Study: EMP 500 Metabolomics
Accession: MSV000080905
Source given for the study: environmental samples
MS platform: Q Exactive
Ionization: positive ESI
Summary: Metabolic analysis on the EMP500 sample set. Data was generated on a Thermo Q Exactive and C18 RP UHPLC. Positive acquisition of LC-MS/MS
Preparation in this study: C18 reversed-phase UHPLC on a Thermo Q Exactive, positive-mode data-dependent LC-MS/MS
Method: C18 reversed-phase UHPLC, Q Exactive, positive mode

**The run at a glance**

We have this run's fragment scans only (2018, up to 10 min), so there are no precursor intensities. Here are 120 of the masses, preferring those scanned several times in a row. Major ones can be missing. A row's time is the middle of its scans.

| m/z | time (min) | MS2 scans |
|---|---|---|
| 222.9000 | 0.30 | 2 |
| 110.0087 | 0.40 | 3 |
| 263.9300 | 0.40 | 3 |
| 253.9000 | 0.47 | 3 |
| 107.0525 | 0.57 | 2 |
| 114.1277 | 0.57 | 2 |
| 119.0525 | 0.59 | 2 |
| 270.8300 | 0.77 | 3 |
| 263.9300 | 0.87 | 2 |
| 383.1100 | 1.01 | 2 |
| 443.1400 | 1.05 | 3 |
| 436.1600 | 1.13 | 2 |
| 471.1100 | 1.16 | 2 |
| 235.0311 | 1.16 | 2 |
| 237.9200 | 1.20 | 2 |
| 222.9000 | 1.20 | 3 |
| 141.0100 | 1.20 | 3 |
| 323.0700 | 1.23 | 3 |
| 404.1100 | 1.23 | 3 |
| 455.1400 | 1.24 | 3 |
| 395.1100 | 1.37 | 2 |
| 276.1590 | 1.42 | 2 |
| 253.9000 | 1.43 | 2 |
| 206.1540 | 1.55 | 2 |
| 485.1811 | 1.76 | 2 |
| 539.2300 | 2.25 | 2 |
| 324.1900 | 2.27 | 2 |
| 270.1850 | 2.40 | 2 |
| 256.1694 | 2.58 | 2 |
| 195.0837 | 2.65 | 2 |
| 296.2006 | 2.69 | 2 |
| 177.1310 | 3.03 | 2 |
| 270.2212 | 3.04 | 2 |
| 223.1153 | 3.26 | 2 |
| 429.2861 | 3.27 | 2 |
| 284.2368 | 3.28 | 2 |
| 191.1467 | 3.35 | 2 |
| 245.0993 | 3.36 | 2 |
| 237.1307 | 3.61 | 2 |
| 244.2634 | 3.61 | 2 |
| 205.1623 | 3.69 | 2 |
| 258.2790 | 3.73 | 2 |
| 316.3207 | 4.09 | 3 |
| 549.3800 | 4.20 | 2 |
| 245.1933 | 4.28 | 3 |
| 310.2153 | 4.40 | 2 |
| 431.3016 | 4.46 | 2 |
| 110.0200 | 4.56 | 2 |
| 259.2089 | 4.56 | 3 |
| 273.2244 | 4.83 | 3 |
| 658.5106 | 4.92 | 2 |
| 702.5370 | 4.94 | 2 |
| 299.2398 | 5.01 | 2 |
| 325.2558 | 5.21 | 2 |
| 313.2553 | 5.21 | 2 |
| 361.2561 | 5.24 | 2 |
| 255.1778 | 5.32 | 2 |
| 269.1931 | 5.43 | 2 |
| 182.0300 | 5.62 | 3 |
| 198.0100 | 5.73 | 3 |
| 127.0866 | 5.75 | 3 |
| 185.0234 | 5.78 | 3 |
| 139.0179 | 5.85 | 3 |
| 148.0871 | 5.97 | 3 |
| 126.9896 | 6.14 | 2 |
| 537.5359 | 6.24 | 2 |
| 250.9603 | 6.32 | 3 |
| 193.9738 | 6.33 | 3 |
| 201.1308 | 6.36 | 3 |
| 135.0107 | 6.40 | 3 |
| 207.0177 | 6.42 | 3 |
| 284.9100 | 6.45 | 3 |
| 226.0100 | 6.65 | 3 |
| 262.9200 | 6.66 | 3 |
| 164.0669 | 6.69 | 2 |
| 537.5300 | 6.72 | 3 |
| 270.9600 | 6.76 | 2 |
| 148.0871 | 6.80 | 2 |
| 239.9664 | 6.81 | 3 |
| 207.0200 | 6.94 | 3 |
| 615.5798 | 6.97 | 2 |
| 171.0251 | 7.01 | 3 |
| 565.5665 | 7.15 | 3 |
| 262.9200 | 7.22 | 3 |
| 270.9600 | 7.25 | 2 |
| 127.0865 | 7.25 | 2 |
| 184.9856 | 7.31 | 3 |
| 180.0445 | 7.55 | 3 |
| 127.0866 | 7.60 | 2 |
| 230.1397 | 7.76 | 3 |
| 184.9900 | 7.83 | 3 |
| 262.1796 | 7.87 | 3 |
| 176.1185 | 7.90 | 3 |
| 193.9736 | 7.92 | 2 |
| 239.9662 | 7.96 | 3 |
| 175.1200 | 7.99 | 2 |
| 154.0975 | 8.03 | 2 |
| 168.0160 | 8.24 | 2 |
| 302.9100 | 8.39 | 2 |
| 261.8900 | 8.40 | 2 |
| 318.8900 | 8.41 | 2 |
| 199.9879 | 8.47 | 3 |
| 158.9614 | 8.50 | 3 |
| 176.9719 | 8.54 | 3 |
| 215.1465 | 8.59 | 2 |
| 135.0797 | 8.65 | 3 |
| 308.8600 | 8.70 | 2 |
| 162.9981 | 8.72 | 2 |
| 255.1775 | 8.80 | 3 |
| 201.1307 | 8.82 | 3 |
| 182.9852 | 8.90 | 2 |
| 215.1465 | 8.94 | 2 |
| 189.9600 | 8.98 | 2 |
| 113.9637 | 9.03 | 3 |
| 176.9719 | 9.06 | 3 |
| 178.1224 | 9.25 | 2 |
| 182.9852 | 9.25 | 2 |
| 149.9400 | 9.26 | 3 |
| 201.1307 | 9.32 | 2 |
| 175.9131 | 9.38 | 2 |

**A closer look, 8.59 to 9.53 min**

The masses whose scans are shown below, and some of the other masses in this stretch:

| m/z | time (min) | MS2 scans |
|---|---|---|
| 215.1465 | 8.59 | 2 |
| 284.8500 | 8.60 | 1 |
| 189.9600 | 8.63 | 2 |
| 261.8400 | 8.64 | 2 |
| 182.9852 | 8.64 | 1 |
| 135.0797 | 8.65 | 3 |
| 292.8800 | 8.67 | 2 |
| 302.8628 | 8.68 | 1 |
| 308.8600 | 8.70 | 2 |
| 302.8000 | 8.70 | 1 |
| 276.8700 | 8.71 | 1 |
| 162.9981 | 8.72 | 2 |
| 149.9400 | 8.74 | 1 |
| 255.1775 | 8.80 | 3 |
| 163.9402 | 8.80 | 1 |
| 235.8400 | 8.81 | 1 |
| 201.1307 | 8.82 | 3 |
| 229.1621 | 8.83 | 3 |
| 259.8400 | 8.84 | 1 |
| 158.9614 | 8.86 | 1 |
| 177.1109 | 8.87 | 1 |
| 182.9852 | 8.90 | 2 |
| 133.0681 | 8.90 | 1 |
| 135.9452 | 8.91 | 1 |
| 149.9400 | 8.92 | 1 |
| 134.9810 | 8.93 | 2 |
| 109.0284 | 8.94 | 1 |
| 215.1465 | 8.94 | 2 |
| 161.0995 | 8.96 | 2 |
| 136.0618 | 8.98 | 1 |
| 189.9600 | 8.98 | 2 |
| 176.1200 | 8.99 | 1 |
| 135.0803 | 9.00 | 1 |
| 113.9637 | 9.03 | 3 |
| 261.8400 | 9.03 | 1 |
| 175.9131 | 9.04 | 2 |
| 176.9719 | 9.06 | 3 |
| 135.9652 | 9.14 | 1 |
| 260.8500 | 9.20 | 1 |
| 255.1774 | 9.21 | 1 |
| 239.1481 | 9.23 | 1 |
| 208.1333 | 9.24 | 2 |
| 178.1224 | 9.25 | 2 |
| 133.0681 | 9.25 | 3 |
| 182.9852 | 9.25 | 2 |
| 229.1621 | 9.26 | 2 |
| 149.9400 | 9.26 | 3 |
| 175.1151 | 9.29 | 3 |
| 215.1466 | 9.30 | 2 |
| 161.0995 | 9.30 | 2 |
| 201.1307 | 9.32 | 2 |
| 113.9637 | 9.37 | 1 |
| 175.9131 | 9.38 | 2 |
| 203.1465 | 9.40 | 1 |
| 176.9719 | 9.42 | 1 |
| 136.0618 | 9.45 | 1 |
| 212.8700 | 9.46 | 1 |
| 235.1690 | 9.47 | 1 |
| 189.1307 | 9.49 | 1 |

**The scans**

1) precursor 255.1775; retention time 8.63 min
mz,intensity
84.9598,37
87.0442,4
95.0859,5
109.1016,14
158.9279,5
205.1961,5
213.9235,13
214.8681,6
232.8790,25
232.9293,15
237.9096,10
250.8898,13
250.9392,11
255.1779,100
Fragments with one fitting formula: 109.1016 C8H13+, 95.0859 C7H11+. No formula scored well. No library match.

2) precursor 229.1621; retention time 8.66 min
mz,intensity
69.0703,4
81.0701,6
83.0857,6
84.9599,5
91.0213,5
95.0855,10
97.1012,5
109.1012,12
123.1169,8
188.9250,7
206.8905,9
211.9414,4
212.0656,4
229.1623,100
Ion C13H25OS+, likely [M+H]+ of C13H24OS; structure open. (p = 0.77).
Assigned peaks:
  69.0703 = C5H9+
  81.0701 = C6H9+
  83.0857 = C6H11+
  91.0213 = C3H7OS+
  95.0855 = C7H11+
  97.1012 = C7H13+
  109.1012 = C8H13+
  123.1169 = C9H15+
  229.1623 = precursor

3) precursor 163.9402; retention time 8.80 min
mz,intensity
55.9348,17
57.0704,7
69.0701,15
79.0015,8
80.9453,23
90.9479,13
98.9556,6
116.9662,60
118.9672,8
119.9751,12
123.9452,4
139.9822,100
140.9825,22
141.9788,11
Likely inorganic or metal-containing ion. (p = 0.80)

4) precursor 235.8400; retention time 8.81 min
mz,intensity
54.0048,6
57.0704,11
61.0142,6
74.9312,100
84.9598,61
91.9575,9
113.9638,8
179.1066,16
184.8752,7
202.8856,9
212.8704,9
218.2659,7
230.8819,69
Likely inorganic or metal-containing ion. (p = 0.80)

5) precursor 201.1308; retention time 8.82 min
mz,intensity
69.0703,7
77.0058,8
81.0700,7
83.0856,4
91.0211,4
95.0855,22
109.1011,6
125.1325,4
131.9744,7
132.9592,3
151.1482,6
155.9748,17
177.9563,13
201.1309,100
Best ion formula, uncertain: C11H21OS+. (p = 0.88).
Assigned peaks:
  69.0703 = C5H9+
  77.0058 = C2H5OS+
  81.0700 = C6H9+
  83.0856 = C6H11+
  91.0211 = C3H7OS+
  95.0855 = C7H11+
  109.1011 = C8H13+ loss of C3H8OS
  125.1325 = C9H17+ loss of C2H4OS
  151.1482 = C11H19+ loss of H2OS
  201.1309 = precursor

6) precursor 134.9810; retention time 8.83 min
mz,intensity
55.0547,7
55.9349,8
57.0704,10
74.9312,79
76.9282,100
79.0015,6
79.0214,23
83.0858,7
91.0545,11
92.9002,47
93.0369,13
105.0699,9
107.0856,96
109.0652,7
Likely inorganic or metal-containing ion. (p = 0.80)

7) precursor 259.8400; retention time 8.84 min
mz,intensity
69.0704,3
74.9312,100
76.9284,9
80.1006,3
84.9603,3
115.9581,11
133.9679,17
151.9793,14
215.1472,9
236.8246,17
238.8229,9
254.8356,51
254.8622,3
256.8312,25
Likely inorganic or metal-containing ion. (p = 0.80)

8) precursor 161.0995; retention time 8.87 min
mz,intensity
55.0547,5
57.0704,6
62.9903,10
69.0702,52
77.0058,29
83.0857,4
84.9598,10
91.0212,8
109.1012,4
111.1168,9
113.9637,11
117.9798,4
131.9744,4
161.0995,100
Ion C8H17OS+, likely [M+H]+ of C8H16OS; structure open. (p = 0.83).
Assigned peaks:
  55.0547 = C4H7+
  57.0704 = C4H9+
  62.9903 = CH3OS+ loss of C7H14
  69.0702 = C5H9+ loss of C3H8OS
  77.0058 = C2H5OS+ loss of C6H12
  83.0857 = C6H11+ loss of C2H6OS
  91.0212 = C3H7OS+ loss of C5H10
  109.1012 = C8H13+
  111.1168 = C8H15+ loss of H2OS
  161.0995 = precursor
Ranked candidates for C8H16OS [M+H]+:
  1-sulfinyloctane, CCCCCCCC=S=O: 0.22
  3-butyl-1-oxido-2,3,4,5-tetrahydrothiophen-1-ium, CCCCC1CC[S+]([O-])C1: 0.04
  2,4,6-trimethylthiane 1-oxide, CC1CC(C)S(=O)C(C)C1: 0.04
  none of these: 0.70

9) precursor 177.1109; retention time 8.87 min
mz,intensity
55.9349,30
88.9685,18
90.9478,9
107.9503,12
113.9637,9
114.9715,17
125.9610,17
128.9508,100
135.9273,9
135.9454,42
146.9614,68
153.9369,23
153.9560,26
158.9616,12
Likely inorganic or metal-containing ion. (p = 0.80)

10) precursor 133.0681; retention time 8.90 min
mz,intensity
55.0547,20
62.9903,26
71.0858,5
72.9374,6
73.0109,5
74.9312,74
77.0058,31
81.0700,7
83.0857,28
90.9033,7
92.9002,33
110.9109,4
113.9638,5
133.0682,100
Best ion formula, uncertain: C6H13OS+. (p = 0.70).
Assigned peaks:
  55.0547 = C4H7+ loss of C2H6OS
  62.9903 = CH3OS+ loss of C5H10
  71.0858 = C5H11+ loss of CH2OS
  73.0109 = C3H5S+ loss of C3H8O
  77.0058 = C2H5OS+ loss of C4H8
  81.0700 = C6H9+
  83.0857 = C6H11+ loss of H2OS
  133.0682 = precursor
Ranked candidates for C6H12OS [M+H]+:
  1-sulfinylhexane, CCCCCC=S=O: 0.17
  3-methyl-1-sulfinylpentane, CCC(C)CC=S=O: 0.04
  none of these: 0.79

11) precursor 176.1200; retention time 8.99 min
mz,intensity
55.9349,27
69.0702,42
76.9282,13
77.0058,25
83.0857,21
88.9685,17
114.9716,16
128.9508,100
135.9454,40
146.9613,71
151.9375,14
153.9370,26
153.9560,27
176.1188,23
Fragments with one fitting formula: 83.0857 C6H11+, 69.0702 C5H9+. No formula scored well. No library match.

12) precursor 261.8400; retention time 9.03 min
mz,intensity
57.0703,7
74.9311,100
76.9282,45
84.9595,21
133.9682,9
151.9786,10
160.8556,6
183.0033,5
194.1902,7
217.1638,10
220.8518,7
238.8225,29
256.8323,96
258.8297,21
Likely inorganic or metal-containing ion. (p = 0.80)

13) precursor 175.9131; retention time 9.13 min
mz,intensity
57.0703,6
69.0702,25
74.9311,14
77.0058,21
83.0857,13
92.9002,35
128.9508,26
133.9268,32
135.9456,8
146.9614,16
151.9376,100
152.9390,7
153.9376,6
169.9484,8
Likely inorganic or metal-containing ion. (p = 0.80)

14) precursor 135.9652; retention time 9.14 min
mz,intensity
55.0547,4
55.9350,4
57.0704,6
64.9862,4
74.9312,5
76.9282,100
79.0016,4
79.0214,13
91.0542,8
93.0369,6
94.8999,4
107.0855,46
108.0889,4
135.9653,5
No formula scored well. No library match.

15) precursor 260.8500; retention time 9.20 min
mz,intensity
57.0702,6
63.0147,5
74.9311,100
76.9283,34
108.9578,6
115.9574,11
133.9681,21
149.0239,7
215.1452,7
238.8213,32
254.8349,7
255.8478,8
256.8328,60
Likely inorganic or metal-containing ion. (p = 0.80)

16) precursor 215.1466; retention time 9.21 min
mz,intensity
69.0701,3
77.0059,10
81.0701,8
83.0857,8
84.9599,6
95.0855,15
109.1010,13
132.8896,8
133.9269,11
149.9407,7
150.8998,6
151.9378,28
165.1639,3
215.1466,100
Best ion formula, uncertain: C12H23OS+. This spectrum alone may not be enough to confirm it. (p = 0.84).
Assigned peaks:
  69.0701 = C5H9+
  77.0059 = C2H5OS+
  81.0701 = C6H9+
  83.0857 = C6H11+
  95.0855 = C7H11+
  109.1010 = C8H13+
  165.1639 = C12H21+ loss of H2OS
  215.1466 = precursor

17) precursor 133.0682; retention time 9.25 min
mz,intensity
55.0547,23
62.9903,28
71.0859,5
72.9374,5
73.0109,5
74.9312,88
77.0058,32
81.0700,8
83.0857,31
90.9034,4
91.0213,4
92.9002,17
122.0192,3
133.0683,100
Best ion formula, uncertain: C6H13OS+. (p = 0.70).
Assigned peaks:
  55.0547 = C4H7+ loss of C2H6OS
  62.9903 = CH3OS+ loss of C5H10
  71.0859 = C5H11+ loss of CH2OS
  73.0109 = C3H5S+ loss of C3H8O
  77.0058 = C2H5OS+ loss of C4H8
  81.0700 = C6H9+
  83.0857 = C6H11+ loss of H2OS
  91.0213 = C3H7OS+ loss of C3H6
  133.0683 = precursor
Ranked candidates for C6H12OS [M+H]+:
  1-sulfinylhexane, CCCCCC=S=O: 0.17
  3-methyl-1-sulfinylpentane, CCC(C)CC=S=O: 0.04
  none of these: 0.79

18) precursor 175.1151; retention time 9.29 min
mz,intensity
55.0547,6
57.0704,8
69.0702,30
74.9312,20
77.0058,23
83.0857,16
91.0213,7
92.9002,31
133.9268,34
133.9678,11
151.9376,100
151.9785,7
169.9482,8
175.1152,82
Best ion formula, uncertain: C9H19OS+. Much of the strong signal is not assigned to this ion.

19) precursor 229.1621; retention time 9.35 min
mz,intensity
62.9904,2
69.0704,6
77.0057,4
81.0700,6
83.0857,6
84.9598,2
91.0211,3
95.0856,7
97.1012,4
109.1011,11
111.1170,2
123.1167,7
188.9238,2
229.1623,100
Ion C13H25OS+, likely [M+H]+ of C13H24OS; structure open. (p = 0.79).
Assigned peaks:
  62.9904 = CH3OS+
  69.0704 = C5H9+
  77.0057 = C2H5OS+
  81.0700 = C6H9+
  83.0857 = C6H11+
  91.0211 = C3H7OS+
  95.0856 = C7H11+
  97.1012 = C7H13+
  109.1011 = C8H13+
  111.1170 = C8H15+
  123.1167 = C9H15+
  229.1623 = precursor

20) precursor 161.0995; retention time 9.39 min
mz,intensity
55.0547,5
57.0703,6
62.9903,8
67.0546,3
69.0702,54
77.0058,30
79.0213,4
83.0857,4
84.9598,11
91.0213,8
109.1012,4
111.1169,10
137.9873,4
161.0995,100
Ion C8H17OS+, likely [M+H]+ of C8H16OS; structure open. (p = 0.84).
Assigned peaks:
  55.0547 = C4H7+
  57.0703 = C4H9+
  62.9903 = CH3OS+ loss of C7H14
  67.0546 = C5H7+
  69.0702 = C5H9+ loss of C3H8OS
  77.0058 = C2H5OS+ loss of C6H12
  79.0213 = C2H7OS+ loss of C6H10
  83.0857 = C6H11+ loss of C2H6OS
  91.0213 = C3H7OS+ loss of C5H10
  109.1012 = C8H13+
  111.1169 = C8H15+ loss of H2OS
  161.0995 = precursor
Ranked candidates for C8H16OS [M+H]+:
  1-sulfinyloctane, CCCCCCCC=S=O: 0.22
  3-butyl-1-oxido-2,3,4,5-tetrahydrothiophen-1-ium, CCCCC1CC[S+]([O-])C1: 0.04
  2,4,6-trimethylthiane 1-oxide, CC1CC(C)S(=O)C(C)C1: 0.04
  none of these: 0.70

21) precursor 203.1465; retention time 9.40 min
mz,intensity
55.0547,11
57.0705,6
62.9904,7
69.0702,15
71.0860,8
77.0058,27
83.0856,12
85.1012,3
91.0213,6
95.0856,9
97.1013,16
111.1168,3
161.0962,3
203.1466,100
Ion C11H23OS+, likely [M+H]+ of C11H22OS; structure open. (p = 0.75).
Assigned peaks:
  55.0547 = C4H7+
  57.0705 = C4H9+
  62.9904 = CH3OS+
  69.0702 = C5H9+
  71.0860 = C5H11+
  77.0058 = C2H5OS+
  83.0856 = C6H11+
  85.1012 = C6H13+
  91.0213 = C3H7OS+
  95.0856 = C7H11+
  97.1013 = C7H13+
  111.1168 = C8H15+ loss of C3H8OS
  203.1466 = precursor

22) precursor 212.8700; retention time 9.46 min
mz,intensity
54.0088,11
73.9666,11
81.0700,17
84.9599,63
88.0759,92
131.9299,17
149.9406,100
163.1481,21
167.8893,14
No formula scored well. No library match.

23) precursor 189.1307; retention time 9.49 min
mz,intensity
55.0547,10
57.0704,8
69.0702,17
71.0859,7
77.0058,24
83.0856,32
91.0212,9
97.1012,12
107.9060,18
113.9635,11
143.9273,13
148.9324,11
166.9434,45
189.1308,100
Ion C10H21OS+, likely [M+H]+ of C10H20OS; structure open. (p = 0.73).
Assigned peaks:
  55.0547 = C4H7+
  57.0704 = C4H9+
  69.0702 = C5H9+
  71.0859 = C5H11+
  77.0058 = C2H5OS+
  83.0856 = C6H11+
  91.0212 = C3H7OS+ loss of C7H14
  97.1012 = C7H13+ loss of C3H8OS
  189.1308 = precursor

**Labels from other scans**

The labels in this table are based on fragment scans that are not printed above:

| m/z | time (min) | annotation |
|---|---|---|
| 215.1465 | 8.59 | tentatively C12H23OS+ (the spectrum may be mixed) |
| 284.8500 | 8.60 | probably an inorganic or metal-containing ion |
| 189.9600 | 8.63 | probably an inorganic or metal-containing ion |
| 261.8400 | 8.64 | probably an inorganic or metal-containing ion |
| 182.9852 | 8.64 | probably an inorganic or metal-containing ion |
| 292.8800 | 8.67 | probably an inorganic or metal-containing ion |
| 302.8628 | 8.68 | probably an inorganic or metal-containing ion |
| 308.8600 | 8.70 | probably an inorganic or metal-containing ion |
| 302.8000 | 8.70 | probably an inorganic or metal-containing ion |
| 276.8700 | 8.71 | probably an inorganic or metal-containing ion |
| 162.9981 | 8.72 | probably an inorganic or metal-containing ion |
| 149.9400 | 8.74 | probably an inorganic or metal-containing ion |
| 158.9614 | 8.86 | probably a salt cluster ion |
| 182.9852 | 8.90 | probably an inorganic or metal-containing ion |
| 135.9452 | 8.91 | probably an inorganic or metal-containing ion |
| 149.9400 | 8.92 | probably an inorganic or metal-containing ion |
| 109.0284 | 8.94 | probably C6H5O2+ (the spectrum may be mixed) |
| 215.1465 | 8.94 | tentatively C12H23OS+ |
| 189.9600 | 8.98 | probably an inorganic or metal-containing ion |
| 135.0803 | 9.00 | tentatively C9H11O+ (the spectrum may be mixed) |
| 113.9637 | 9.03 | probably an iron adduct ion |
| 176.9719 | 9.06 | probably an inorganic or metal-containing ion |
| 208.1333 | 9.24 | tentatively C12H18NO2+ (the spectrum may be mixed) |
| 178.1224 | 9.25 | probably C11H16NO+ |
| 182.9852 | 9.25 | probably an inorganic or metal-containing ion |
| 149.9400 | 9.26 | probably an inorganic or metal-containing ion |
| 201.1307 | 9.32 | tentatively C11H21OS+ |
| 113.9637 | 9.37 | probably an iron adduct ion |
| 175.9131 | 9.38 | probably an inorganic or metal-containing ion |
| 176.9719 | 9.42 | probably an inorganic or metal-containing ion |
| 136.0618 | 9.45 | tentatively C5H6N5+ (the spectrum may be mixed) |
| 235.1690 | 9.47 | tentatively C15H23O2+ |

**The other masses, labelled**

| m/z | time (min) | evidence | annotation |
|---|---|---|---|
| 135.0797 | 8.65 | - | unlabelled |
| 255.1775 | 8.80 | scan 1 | unlabelled |
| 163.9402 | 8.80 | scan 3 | probably an inorganic or metal-containing ion |
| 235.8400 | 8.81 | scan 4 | probably an inorganic or metal-containing ion |
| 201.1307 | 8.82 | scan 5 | tentatively C11H21OS+ |
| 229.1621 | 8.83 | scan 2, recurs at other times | probably C13H24OS [M+H]+ (perhaps background, or a peak's tail) |
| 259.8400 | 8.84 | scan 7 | probably an inorganic or metal-containing ion |
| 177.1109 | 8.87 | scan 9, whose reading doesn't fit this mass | unlabelled |
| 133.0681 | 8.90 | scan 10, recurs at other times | tentatively C6H13OS+ (perhaps background, or a peak's tail) |
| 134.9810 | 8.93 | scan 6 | probably an inorganic or metal-containing ion |
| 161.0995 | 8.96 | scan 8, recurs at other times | probably C8H16OS [M+H]+ (perhaps background, or a peak's tail) |
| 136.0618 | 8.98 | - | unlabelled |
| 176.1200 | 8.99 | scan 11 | unlabelled |
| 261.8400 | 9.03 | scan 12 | probably an inorganic or metal-containing ion |
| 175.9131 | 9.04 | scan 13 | probably an inorganic or metal-containing ion |
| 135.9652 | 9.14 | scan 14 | unlabelled |
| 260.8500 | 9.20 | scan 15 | probably an inorganic or metal-containing ion |
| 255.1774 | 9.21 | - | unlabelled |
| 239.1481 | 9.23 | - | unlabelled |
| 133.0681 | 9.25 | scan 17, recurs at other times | tentatively C6H13OS+ (perhaps background, or a peak's tail) |
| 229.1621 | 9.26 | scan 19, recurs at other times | probably C13H24OS [M+H]+ (perhaps background, or a peak's tail) |
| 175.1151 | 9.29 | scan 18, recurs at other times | tentatively C9H19OS+ (the spectrum may be mixed) (perhaps background, or a peak's tail) |
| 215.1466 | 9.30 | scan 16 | tentatively C12H23OS+ |
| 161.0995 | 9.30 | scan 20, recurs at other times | probably C8H16OS [M+H]+ (perhaps background, or a peak's tail) |
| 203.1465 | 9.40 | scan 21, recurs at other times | probably C11H22OS [M+H]+ (perhaps background, or a peak's tail) |
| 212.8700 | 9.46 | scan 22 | unlabelled |
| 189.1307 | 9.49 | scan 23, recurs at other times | probably C10H20OS [M+H]+ (perhaps background, or a peak's tail) |